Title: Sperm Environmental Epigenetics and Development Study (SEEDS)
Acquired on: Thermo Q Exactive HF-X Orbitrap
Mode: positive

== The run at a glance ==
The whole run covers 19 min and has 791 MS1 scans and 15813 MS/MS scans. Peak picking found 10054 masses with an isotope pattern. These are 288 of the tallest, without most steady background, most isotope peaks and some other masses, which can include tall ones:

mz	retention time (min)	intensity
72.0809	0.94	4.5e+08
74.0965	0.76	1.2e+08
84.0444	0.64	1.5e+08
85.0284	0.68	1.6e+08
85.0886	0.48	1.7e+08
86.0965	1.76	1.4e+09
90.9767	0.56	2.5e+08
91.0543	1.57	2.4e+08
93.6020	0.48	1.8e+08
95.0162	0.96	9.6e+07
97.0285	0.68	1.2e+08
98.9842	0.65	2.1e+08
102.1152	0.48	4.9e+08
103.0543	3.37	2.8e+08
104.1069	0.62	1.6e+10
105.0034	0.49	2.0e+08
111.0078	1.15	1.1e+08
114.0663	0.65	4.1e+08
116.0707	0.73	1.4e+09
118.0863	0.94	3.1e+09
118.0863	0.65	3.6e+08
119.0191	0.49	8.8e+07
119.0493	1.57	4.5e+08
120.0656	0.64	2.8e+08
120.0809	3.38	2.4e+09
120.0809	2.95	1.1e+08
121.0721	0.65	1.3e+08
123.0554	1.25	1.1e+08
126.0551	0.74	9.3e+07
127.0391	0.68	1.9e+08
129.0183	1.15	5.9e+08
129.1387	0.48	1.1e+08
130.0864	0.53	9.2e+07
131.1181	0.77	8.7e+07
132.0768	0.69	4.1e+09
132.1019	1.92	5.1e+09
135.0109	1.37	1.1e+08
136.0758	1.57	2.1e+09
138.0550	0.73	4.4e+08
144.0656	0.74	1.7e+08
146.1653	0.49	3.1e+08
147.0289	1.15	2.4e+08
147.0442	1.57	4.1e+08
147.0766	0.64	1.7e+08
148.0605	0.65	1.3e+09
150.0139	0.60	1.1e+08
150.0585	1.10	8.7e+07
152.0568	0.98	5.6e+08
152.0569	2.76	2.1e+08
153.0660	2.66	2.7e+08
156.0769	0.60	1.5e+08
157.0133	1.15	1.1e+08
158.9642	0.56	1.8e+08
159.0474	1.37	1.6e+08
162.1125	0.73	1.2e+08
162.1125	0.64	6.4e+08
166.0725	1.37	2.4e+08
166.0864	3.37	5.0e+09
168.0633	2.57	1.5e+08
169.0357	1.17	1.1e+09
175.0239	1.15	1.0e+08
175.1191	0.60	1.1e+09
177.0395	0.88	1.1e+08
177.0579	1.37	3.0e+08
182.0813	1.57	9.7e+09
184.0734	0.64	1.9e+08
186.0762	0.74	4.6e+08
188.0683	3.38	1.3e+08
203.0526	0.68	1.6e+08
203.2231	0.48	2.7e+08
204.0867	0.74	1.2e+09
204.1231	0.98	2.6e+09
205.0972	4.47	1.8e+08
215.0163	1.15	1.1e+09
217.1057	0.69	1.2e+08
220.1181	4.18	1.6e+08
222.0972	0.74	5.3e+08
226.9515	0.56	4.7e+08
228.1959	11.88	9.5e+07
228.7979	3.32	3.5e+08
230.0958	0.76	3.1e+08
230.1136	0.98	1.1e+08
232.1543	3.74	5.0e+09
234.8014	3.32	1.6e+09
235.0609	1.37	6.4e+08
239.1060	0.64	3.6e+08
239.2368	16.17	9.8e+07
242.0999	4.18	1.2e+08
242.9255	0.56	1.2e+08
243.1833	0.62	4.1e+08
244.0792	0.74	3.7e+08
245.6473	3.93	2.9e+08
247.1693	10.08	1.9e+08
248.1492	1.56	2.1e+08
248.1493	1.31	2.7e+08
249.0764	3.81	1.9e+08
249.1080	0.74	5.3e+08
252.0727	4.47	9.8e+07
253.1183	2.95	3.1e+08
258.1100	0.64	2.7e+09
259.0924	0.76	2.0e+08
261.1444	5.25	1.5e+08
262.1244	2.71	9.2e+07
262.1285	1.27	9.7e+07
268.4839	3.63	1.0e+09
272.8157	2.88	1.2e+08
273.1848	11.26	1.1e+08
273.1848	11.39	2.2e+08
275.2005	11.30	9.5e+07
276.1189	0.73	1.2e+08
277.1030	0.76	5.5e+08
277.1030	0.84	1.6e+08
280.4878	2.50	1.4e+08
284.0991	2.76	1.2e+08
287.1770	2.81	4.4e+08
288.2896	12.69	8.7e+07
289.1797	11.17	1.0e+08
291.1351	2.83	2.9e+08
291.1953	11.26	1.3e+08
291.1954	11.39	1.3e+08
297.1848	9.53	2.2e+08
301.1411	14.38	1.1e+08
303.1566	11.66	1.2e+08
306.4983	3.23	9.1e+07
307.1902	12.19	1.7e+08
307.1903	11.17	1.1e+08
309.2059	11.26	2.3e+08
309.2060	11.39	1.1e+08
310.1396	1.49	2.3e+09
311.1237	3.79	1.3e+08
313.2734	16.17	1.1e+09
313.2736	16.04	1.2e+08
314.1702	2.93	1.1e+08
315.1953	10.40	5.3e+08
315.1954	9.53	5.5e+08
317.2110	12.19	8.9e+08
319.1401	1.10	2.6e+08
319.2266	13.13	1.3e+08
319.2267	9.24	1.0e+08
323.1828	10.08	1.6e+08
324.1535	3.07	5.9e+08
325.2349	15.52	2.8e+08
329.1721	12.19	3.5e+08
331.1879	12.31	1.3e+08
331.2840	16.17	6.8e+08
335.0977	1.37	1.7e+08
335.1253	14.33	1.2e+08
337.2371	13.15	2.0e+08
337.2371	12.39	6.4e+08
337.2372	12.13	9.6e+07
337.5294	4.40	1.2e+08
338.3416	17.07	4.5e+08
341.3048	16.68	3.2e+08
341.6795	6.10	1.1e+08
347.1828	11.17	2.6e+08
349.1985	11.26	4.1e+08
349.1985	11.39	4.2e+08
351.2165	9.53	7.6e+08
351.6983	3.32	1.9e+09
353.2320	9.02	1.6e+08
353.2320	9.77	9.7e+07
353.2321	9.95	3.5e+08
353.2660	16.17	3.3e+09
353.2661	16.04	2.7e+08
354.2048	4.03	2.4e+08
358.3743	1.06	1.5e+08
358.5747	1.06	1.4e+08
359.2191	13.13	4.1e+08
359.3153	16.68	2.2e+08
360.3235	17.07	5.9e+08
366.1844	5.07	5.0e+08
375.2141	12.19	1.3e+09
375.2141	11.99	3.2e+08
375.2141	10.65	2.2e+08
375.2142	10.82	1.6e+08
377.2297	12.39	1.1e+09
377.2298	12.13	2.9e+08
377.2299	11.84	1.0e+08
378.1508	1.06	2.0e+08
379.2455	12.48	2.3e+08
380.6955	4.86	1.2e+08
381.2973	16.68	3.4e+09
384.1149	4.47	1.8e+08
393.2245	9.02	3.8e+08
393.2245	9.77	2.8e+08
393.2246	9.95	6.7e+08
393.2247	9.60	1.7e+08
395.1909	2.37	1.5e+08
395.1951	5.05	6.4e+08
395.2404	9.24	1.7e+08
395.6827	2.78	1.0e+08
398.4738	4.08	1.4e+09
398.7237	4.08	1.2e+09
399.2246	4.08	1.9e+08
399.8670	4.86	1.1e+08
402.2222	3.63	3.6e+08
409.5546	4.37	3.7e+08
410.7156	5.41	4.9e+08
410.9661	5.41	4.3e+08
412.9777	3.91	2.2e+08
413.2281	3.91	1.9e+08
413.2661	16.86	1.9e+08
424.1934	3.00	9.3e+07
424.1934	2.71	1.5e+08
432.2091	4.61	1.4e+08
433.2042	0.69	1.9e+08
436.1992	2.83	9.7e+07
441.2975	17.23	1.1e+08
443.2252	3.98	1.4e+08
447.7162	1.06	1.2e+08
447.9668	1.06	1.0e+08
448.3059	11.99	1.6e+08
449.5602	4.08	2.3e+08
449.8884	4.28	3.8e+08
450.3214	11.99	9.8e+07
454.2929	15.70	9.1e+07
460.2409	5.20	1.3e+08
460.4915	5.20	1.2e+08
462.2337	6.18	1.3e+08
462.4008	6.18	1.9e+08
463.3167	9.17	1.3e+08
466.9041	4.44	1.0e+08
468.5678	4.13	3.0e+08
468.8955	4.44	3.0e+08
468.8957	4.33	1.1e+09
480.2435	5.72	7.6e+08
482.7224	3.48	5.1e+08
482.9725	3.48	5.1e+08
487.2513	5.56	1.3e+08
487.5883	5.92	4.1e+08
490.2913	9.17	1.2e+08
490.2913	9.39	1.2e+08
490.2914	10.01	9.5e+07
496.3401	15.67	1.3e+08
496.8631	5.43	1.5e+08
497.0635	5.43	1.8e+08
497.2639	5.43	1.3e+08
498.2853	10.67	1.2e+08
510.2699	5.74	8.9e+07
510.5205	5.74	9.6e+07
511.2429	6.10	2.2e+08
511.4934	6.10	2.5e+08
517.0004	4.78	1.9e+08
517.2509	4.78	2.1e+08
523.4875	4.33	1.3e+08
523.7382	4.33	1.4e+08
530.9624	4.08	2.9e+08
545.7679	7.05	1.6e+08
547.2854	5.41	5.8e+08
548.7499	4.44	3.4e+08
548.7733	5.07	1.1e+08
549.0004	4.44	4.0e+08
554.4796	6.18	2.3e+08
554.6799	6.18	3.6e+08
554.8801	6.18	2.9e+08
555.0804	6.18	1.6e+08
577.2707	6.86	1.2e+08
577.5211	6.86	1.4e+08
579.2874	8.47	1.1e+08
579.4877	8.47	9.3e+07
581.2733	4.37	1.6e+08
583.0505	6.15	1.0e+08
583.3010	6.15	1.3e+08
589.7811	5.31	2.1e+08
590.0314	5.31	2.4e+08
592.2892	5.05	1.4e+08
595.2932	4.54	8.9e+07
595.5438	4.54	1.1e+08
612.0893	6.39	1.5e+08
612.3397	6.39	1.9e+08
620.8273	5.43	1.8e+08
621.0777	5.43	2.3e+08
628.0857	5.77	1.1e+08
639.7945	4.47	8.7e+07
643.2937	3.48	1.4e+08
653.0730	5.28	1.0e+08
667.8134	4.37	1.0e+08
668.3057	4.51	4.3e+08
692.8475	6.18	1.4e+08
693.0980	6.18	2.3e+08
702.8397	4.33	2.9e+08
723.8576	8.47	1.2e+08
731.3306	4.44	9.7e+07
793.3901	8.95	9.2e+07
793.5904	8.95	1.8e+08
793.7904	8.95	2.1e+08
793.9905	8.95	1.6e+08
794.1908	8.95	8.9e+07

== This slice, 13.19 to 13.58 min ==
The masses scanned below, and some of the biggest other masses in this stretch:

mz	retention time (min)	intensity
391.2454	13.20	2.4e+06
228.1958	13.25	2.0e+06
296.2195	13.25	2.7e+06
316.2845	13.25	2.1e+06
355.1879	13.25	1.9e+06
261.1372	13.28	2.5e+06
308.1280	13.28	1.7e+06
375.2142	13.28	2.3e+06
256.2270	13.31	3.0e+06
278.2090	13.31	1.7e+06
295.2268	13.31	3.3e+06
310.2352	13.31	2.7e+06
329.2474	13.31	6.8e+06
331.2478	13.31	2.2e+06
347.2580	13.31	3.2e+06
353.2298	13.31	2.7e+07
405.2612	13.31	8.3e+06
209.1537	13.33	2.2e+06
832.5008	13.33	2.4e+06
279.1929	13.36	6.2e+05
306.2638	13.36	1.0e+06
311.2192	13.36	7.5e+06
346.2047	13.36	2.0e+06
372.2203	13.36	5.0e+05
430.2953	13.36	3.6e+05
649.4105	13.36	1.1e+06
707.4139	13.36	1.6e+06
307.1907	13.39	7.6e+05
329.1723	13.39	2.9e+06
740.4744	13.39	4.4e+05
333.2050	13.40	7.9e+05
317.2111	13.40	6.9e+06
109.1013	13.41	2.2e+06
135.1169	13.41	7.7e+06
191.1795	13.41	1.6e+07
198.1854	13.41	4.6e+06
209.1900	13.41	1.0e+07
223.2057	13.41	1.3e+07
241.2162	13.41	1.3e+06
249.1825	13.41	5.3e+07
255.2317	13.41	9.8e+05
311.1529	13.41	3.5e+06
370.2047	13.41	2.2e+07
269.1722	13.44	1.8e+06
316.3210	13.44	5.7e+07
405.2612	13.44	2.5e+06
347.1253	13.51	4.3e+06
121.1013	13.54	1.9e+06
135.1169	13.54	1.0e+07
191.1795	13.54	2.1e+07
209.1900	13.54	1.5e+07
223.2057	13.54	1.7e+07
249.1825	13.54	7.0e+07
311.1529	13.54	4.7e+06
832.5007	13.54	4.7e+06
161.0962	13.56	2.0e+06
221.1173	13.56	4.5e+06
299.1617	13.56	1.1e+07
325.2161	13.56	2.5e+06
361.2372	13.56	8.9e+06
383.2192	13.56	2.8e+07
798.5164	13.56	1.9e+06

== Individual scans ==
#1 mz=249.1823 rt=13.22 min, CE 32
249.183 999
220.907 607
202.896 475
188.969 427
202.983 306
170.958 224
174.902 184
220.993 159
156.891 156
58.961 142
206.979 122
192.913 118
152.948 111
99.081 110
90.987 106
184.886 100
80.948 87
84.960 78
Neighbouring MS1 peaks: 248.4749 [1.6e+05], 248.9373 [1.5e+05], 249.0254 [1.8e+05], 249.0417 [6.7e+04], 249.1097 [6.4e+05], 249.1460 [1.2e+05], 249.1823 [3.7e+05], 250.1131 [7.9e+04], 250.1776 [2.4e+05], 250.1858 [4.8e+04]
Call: Likely inorganic or metal-containing ion. The spectrum may be mixed.

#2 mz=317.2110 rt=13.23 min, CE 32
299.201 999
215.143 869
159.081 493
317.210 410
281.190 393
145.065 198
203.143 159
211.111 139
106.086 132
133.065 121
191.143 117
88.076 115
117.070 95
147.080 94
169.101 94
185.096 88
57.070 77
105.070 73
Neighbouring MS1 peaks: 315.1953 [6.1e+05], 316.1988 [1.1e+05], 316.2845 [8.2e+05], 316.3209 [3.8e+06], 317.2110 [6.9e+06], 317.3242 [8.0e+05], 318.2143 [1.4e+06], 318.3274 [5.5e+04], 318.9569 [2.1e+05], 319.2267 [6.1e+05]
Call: Ion formula C20H29O3+; adduct and structure open.
Fragment ions:
- 317.210 = precursor
- 299.201 = C20H27O2+ (H2O lost)
- 281.190 = C20H25O+ (2 H2O lost)
- 215.143 = C15H19O+ (C5H10O2 lost)
- 203.143 = C14H19O+ (C6H10O2 lost)
- 191.143 = C13H19O+ (C7H10O2 lost)
- 185.096 = C13H13O+ (C7H16O2 lost)
- 169.101 = C13H13+ (C7H16O3 lost)
- 159.081 = C11H11O+ (C9H18O2 lost)
- 147.080 = C10H11O+ (C10H18O2 lost)
- 145.065 = C10H9O+ (C10H20O2 lost)
- 133.065 = C9H9O+ (C11H20O2 lost)
- 117.070 = C9H9+
- 105.070 = C8H9+
- 57.070 = C4H9+

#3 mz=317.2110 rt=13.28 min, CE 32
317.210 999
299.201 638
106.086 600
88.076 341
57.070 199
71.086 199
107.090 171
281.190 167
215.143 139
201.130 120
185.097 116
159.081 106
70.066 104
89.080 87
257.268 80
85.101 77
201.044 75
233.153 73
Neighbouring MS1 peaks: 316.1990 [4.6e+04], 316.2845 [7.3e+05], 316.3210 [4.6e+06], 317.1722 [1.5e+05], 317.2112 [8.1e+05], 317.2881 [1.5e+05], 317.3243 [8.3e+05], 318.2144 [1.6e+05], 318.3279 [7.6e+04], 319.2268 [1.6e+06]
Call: Precursor loses H2O to 299.201. Fragments with one fitting formula: 106.086 C4H12NO2+, 88.076 C4H10NO+, 85.101 C6H13+, 71.086 C5H11+, 70.066 C4H8N+, 57.070 C4H9+. No confident formula. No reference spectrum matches. The spectrum may be mixed.

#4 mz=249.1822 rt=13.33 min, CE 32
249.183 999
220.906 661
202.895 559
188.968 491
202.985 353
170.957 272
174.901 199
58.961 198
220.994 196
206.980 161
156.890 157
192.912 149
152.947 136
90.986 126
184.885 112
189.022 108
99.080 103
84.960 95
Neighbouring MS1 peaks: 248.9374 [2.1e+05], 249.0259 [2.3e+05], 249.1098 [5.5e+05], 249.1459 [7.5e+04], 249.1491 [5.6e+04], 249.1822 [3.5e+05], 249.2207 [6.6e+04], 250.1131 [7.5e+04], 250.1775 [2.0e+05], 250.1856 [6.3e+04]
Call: Likely inorganic or metal-containing ion. The spectrum may be mixed.

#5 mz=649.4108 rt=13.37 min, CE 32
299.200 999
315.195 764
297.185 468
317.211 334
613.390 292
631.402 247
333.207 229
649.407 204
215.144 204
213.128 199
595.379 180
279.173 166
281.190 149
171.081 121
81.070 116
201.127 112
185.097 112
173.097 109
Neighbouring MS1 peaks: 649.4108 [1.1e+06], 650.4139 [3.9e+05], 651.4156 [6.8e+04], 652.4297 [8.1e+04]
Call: Best ion formula, uncertain: C40H57O7+. This scan alone may not settle the call.
Fragment ions:
- 649.407 = precursor
- 613.390 = C40H53O5+ (2 H2O lost)
- 595.379 = C40H51O4+ (3 H2O lost)
- 333.207 = C20H29O4+
- 317.211 = C20H29O3+
- 315.195 = C20H27O3+
- 299.200 = C20H27O2+
- 297.185 = C20H25O2+
- 281.190 = C20H25O+
- 213.128 = C15H17O+
- 201.127 = C14H17O+
- 185.097 = C13H13O+
- 171.081 = C12H11O+
- 81.070 = C6H9+

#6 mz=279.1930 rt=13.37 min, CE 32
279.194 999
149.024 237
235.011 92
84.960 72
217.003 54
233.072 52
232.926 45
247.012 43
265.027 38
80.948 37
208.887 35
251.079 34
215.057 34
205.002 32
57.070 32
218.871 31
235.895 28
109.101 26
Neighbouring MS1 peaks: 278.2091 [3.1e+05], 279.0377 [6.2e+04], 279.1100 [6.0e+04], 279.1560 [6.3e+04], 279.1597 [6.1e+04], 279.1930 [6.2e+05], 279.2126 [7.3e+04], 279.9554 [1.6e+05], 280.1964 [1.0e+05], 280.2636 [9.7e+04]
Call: Best ion formula, uncertain: C15H28NaO3+. This ion alone may not settle the call.

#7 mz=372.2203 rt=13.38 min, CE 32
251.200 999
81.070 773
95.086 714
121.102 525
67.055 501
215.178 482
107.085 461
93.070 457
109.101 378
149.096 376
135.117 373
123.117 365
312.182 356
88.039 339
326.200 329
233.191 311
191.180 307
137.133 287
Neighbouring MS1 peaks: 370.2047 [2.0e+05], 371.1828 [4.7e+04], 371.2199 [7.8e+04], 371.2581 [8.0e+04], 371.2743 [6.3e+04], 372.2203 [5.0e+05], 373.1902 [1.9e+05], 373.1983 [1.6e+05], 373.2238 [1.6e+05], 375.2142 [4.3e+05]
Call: Fragments with one fitting formula: 149.096 C10H13O+, 137.133 C10H17+, 135.117 C10H15+, 123.117 C9H15+, 109.101 C8H13+, 107.085 C8H11+, 95.086 C7H11+, 93.070 C7H9+, 88.039 C3H6NO2+, 81.070 C6H9+, 67.055 C5H7+. Candidate ion formulas, none certain: C19H34NO4S+ 0.47. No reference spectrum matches.

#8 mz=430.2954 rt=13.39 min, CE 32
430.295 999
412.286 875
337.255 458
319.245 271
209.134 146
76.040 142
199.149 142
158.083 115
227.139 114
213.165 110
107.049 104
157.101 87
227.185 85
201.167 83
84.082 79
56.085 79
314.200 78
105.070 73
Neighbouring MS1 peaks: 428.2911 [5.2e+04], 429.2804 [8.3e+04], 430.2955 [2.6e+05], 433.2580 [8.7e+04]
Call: Tentatively glycocholic acid, CC(CCC(=O)NCC(=O)O)C1CCC2C3C(O)CC4CC(O)CCC4(C)C3CC(O)C12C (C26H43NO6, [M+H-2H2O]+). This scan alone may not settle the call.
Structure candidates for C26H43NO6 [M+H-2H2O]+, most likely first:
- glycocholic acid, CC(CCC(=O)NCC(=O)O)C1CCC2C3C(O)CC4CC(O)CCC4(C)C3CC(O)C12C: 51%
- CC(CCC(=O)NCC(=O)O)C1CCC2C3(O)CCC4CC(O)CCC4(C)C3CC(O)C12C: 6%
- not listed: 43%
Fragment ions:
- 430.295 = precursor
- 412.286 = C26H38NO3+ (H2O lost)
- 209.134 = C16H17+
- 199.149 = C15H19+
- 157.101 = C12H13+
- 107.049 = C7H7O+
- 105.070 = C8H9+
- 84.082 = C5H10N+
- 76.040 = C2H6NO2+

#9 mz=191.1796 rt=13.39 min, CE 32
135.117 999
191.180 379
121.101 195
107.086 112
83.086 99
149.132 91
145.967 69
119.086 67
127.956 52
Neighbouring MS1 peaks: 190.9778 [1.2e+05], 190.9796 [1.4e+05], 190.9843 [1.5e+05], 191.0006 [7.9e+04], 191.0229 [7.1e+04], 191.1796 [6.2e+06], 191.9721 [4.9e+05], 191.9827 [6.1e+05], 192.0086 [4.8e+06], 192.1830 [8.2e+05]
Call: Ion formula C14H23+; adduct and structure open.
Fragment ions:
- 191.180 = precursor
- 149.132 = C11H17+ (C3H6 lost)
- 135.117 = C10H15+ (C4H8 lost)
- 121.101 = C9H13+ (C5H10 lost)
- 119.086 = C9H11+ (C5H12 lost)
- 107.086 = C8H11+ (C6H12 lost)
- 83.086 = C6H11+ (C8H12 lost)

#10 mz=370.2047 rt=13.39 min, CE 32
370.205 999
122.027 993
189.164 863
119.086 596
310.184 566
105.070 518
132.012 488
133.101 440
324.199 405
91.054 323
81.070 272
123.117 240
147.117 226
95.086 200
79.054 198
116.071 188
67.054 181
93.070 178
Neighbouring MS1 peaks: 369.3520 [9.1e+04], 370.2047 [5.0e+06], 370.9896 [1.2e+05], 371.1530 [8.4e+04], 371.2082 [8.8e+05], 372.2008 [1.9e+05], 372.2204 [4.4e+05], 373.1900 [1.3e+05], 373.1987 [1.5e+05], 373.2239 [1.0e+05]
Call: Ion formula C19H32NO4S+; adduct and structure open.
Fragment ions:
- 370.205 = precursor
- 324.199 = C18H30NO2S+ (CH2O2 lost)
- 310.184 = C17H28NO2S+ (C2H4O2 lost)
- 189.164 = C14H21+ (C5H11NO4S lost)
- 147.117 = C11H15+
- 133.101 = C10H13+
- 132.012 = C4H6NO2S+
- 123.117 = C9H15+
- 122.027 = C3H8NO2S+
- 119.086 = C9H11+
- 116.071 = C5H10NO2+
- 105.070 = C8H9+
- 95.086 = C7H11+
- 93.070 = C7H9+
- 91.054 = C7H7+
- 81.070 = C6H9+
- 79.054 = C6H7+
- 67.054 = C5H7+

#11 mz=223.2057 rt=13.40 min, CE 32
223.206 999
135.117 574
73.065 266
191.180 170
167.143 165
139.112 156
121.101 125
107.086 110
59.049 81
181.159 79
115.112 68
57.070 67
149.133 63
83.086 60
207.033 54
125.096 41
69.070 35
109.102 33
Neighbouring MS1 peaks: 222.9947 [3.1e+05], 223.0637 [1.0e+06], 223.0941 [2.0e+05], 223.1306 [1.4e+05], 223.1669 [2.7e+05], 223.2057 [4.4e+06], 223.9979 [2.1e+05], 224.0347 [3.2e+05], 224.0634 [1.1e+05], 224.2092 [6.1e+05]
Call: Ion formula C15H27O+; adduct and structure open.
Fragment ions:
- 223.206 = precursor
- 191.180 = C14H23+ (CH4O lost)
- 181.159 = C12H21O+ (C3H6 lost)
- 167.143 = C11H19O+ (C4H8 lost)
- 149.133 = C11H17+ (C4H10O lost)
- 139.112 = C9H15O+ (C6H12 lost)
- 135.117 = C10H15+ (C5H12O lost)
- 125.096 = C8H13O+ (C7H14 lost)
- 121.101 = C9H13+ (C6H14O lost)
- 115.112 = C7H15O+ (C8H12 lost)
- 109.102 = C8H13+ (C7H14O lost)
- 107.086 = C8H11+ (C7H16O lost)
- 83.086 = C6H11+ (C9H16O lost)
- 73.065 = C4H9O+ (C11H18 lost)
- 69.070 = C5H9+ (C10H18O lost)
- 59.049 = C3H7O+ (C12H20 lost)
- 57.070 = C4H9+ (C11H18O lost)

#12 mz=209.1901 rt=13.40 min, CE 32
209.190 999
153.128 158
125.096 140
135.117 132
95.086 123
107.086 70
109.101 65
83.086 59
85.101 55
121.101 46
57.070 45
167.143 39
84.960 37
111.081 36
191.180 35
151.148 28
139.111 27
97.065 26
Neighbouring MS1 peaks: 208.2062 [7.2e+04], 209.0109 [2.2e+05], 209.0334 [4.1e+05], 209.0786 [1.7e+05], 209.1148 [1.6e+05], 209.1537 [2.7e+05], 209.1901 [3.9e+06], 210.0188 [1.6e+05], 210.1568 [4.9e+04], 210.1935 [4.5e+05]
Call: Ion formula C14H25O+; adduct and structure open.
Fragment ions:
- 209.190 = precursor
- 191.180 = C14H23+ (H2O lost)
- 167.143 = C11H19O+ (C3H6 lost)
- 153.128 = C10H17O+ (C4H8 lost)
- 151.148 = C11H19+ (C3H6O lost)
- 139.111 = C9H15O+ (C5H10 lost)
- 135.117 = C10H15+ (C4H10O lost)
- 125.096 = C8H13O+ (C6H12 lost)
- 121.101 = C9H13+ (C5H12O lost)
- 111.081 = C7H11O+ (C7H14 lost)
- 109.101 = C8H13+ (C6H12O lost)
- 107.086 = C8H11+ (C6H14O lost)
- 97.065 = C6H9O+ (C8H16 lost)
- 95.086 = C7H11+ (C7H14O lost)
- 85.101 = C6H13+ (C8H12O lost)
- 83.086 = C6H11+ (C8H14O lost)
- 57.070 = C4H9+ (C10H16O lost)

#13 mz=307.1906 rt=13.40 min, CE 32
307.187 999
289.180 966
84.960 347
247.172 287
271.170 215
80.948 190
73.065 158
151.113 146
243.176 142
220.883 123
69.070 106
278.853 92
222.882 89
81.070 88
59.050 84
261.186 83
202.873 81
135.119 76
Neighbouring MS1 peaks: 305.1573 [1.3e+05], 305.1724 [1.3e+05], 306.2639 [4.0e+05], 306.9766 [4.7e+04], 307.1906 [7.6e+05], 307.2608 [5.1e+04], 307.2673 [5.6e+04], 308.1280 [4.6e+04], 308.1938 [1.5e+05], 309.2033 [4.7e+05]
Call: Precursor loses H2O to 289.180, 2 H2O to 271.170. Fragments with one fitting formula: 81.070 C6H9+, 73.065 C4H9O+, 69.070 C5H9+, 59.050 C3H7O+. No confident formula. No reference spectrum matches.

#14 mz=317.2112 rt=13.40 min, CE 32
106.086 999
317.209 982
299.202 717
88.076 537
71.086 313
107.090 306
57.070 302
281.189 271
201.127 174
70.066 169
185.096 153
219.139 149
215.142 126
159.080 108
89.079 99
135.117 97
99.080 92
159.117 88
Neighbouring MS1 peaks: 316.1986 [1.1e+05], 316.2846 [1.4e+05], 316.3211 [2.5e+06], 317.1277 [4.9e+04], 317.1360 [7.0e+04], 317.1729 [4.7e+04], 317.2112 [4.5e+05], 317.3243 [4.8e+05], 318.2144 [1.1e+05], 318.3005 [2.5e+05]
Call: Precursor loses H2O to 299.202. Fragments with one fitting formula: 159.117 C12H15+, 135.117 C10H15+, 106.086 C4H12NO2+, 99.080 C6H11O+, 88.076 C4H10NO+, 71.086 C5H11+, 70.066 C4H8N+, 57.070 C4H9+. No confident formula. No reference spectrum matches. The spectrum may be mixed.

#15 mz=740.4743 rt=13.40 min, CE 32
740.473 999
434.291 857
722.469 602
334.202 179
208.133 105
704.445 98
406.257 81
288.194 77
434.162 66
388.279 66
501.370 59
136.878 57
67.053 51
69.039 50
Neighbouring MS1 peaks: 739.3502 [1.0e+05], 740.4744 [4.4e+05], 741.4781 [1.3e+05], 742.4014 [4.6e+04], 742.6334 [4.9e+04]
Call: Candidate ion formulas, none certain: C40H70NO9S+ 0.10. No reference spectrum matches.

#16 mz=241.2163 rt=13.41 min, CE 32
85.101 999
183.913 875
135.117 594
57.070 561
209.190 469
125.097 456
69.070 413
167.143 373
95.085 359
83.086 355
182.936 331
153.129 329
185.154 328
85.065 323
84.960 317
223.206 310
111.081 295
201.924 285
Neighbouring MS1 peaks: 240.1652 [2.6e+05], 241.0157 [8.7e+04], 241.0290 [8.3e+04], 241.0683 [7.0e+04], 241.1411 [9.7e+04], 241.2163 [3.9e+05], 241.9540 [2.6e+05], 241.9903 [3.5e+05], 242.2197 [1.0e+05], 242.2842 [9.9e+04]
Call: Likely formula C15H28O2 ([M+H]+, ion C15H29O2+). The spectrum may be mixed.
Fragment ions:
- 223.206 = C15H27O+ (H2O lost)
- 209.190 = C14H25O+ (CH4O lost)
- 185.154 = C11H21O2+ (C4H8 lost)
- 167.143 = C11H19O+ (C4H10O lost)
- 125.097 = C8H13O+ (C7H16O lost)
- 111.081 = C7H11O+ (C8H18O lost)
- 95.085 = C7H11+ (C8H18O2 lost)
- 85.101 = C6H13+ (C9H16O2 lost)
- 85.065 = C5H9O+ (C10H20O lost)
- 83.086 = C6H11+ (C9H18O2 lost)
- 69.070 = C5H9+ (C10H20O2 lost)
- 57.070 = C4H9+ (C11H20O2 lost)

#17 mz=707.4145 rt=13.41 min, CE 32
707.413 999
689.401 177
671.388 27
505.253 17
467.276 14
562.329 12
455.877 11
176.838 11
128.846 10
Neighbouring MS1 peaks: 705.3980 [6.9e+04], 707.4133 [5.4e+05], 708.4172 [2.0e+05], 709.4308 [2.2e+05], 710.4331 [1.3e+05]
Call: Formula only (level 4): C44H52F2N4O2, [M+H]+.
Fragment ions:
- 707.413 = precursor
- 689.401 = C44H51F2N4O+ (H2O lost)
- 671.388 = C44H50FN3O2+•
- 562.329 = C39H42F2N+ (C5H11N3O2 lost)

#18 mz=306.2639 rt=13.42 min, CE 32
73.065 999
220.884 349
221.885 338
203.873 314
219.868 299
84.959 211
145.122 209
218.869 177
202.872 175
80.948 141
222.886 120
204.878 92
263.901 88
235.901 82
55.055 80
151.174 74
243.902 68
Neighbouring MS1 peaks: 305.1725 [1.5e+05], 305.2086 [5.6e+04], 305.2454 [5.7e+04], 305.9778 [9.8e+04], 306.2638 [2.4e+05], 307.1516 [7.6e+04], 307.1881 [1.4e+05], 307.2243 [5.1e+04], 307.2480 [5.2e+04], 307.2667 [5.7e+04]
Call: Fragments with one fitting formula: 145.122 C8H17O2+, 73.065 C4H9O+, 55.055 C4H7+. No confident formula. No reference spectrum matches.

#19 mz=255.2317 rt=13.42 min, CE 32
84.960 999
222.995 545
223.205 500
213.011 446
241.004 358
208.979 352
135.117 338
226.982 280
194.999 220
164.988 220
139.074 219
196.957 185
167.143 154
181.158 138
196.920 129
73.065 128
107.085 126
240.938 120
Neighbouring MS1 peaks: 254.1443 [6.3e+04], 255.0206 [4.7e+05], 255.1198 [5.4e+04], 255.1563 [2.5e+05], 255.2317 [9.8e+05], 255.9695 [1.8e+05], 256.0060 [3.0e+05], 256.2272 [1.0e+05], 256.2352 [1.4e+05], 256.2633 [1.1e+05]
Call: Ion formula C16H31O2+; adduct and structure open. This scan alone may not settle the call. Some main peaks are unassigned, so the spectrum may be mixed.

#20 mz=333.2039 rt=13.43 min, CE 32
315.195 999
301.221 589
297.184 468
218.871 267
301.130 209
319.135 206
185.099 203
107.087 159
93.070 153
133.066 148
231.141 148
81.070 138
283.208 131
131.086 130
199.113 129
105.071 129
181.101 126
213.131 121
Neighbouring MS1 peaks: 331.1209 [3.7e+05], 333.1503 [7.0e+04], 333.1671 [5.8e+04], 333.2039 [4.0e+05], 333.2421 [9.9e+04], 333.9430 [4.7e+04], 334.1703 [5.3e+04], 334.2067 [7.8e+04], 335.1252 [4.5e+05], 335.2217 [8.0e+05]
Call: Precursor loses 2 H2O to 297.184. Fragments with one fitting formula: 93.070 C7H9+, 81.070 C6H9+. No confident formula. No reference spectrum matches.

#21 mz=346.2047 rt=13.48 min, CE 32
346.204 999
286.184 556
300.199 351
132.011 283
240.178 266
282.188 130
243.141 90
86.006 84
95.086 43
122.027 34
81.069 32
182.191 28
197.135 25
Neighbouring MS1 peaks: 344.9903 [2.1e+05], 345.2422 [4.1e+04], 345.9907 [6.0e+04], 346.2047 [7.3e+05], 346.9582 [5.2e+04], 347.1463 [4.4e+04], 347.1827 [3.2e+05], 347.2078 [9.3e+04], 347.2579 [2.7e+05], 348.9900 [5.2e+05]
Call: Likely formula C17H31NO4S ([M+H]+, ion C17H32NO4S+).
Fragment ions:
- 346.204 = precursor
- 300.199 = C16H30NO2S+ (CH2O2 lost)
- 286.184 = C15H28NO2S+ (C2H4O2 lost)
- 282.188 = C16H28NOS+ (CH2O2 + H2O lost)
- 243.141 = C13H23O2S+ (C4H9NO2 lost)
- 240.178 = C14H26NS+ (C3H6O4 lost)
- 182.191 = C12H24N+ (C5H8O4S lost)
- 132.011 = C4H6NO2S+
- 122.027 = C3H8NO2S+
- 95.086 = C7H11+
- 86.006 = C3H4NS+
- 81.069 = C6H9+

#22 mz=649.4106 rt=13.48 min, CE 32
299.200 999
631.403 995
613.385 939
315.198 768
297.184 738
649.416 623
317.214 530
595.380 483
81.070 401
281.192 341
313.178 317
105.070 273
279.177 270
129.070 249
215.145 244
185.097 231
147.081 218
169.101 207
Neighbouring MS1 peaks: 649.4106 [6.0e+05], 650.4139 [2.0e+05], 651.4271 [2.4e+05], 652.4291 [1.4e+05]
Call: Precursor loses 3 H2O to 595.380. Fragments with one fitting formula: 169.101 C13H13+, 129.070 C10H9+, 105.070 C8H9+, 81.070 C6H9+. No confident formula. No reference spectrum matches.

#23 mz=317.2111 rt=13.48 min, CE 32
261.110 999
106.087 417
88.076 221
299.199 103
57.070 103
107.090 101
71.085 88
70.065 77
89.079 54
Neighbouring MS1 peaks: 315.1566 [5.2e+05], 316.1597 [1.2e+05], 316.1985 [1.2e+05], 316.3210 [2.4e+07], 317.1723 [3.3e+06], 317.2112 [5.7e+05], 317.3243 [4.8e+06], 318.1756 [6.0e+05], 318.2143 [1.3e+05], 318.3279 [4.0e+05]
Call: Ion formula C20H29O3+; adduct and structure open. This scan alone may not settle the call. The spectrum may be mixed.

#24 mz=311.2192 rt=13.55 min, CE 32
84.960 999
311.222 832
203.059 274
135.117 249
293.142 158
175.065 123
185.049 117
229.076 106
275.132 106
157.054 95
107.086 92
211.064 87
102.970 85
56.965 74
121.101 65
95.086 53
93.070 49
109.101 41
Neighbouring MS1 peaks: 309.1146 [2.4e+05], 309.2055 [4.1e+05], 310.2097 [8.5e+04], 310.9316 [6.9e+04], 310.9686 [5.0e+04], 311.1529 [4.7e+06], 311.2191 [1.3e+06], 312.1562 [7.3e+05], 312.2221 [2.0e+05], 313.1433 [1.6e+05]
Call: Fragments with one fitting formula: 107.086 C8H11+, 95.086 C7H11+. No confident formula. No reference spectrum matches. The spectrum may be mixed.

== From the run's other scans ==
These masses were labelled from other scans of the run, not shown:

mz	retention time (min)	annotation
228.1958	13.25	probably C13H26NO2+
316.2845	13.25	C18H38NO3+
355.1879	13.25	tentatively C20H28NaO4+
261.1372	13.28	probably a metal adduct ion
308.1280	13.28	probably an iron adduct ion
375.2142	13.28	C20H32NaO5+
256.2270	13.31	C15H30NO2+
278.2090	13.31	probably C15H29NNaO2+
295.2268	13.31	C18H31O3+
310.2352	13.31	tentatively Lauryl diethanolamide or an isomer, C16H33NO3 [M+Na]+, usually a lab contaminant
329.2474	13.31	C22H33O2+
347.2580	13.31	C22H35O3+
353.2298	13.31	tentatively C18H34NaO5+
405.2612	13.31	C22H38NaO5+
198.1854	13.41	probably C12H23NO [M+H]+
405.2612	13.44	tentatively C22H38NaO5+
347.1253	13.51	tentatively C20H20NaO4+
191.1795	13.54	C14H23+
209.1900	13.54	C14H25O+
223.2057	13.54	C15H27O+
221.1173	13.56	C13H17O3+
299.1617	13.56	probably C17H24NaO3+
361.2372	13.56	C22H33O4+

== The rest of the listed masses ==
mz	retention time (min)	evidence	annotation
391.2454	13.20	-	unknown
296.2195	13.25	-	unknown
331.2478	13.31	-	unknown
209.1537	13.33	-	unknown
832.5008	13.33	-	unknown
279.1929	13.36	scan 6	tentatively C15H28NaO3+
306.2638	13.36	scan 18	unknown
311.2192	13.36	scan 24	unknown
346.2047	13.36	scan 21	probably C17H31NO4S [M+H]+
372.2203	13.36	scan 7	unknown
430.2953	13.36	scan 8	tentatively glycocholic acid, C26H43NO6 [M+H-2H2O]+
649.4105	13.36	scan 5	tentatively C40H57O7+
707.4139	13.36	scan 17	probably C44H52F2N4O2 [M+H]+
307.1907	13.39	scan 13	unknown
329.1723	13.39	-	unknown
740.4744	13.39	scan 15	unknown
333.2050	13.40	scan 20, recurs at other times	unknown (perhaps background, or a peak's tail)
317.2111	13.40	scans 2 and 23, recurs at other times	C20H29O3+ (perhaps background, or a peak's tail)
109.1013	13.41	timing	probably an in-source fragment of the molecule that gives 209.1900 (C14H25O+)
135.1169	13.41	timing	probably an in-source fragment of the molecule that gives 209.1900 (C14H25O+)
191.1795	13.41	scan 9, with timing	C14H23+, probably an in-source fragment of the molecule that gives 209.1900 (C14H25O+)
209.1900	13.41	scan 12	C14H25O+
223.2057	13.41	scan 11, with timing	probably [M+H-H2O]+ of the molecule that gives 241.2162 (C15H28O2)
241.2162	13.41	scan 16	probably C15H28O2 [M+H]+ (the spectrum may be mixed)
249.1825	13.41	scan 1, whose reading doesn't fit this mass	unknown
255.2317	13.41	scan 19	probably C16H31O2+ (the spectrum may be mixed)
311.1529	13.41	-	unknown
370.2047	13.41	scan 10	C19H32NO4S+
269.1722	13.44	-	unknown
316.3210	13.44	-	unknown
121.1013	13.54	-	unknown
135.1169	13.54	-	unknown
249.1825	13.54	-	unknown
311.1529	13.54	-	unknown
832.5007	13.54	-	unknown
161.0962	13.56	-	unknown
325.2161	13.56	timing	probably [M+H-2H2O]+ of the molecule that gives 361.2372 (C22H32O4)
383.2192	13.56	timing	probably [M+Na]+ of the molecule that gives 361.2372 (C22H32O4)
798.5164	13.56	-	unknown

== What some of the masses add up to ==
- At 13.41 min, 2 masses probably come from one molecule, C15H28O2: 241.2162 [M+H]+ and 223.2057 [M+H-H2O]+.
- At 13.56 min, 3 masses probably come from one molecule, C22H32O4: 361.2372 [M+H]+, 383.2192 [M+Na]+ and 325.2161 [M+H-2H2O]+.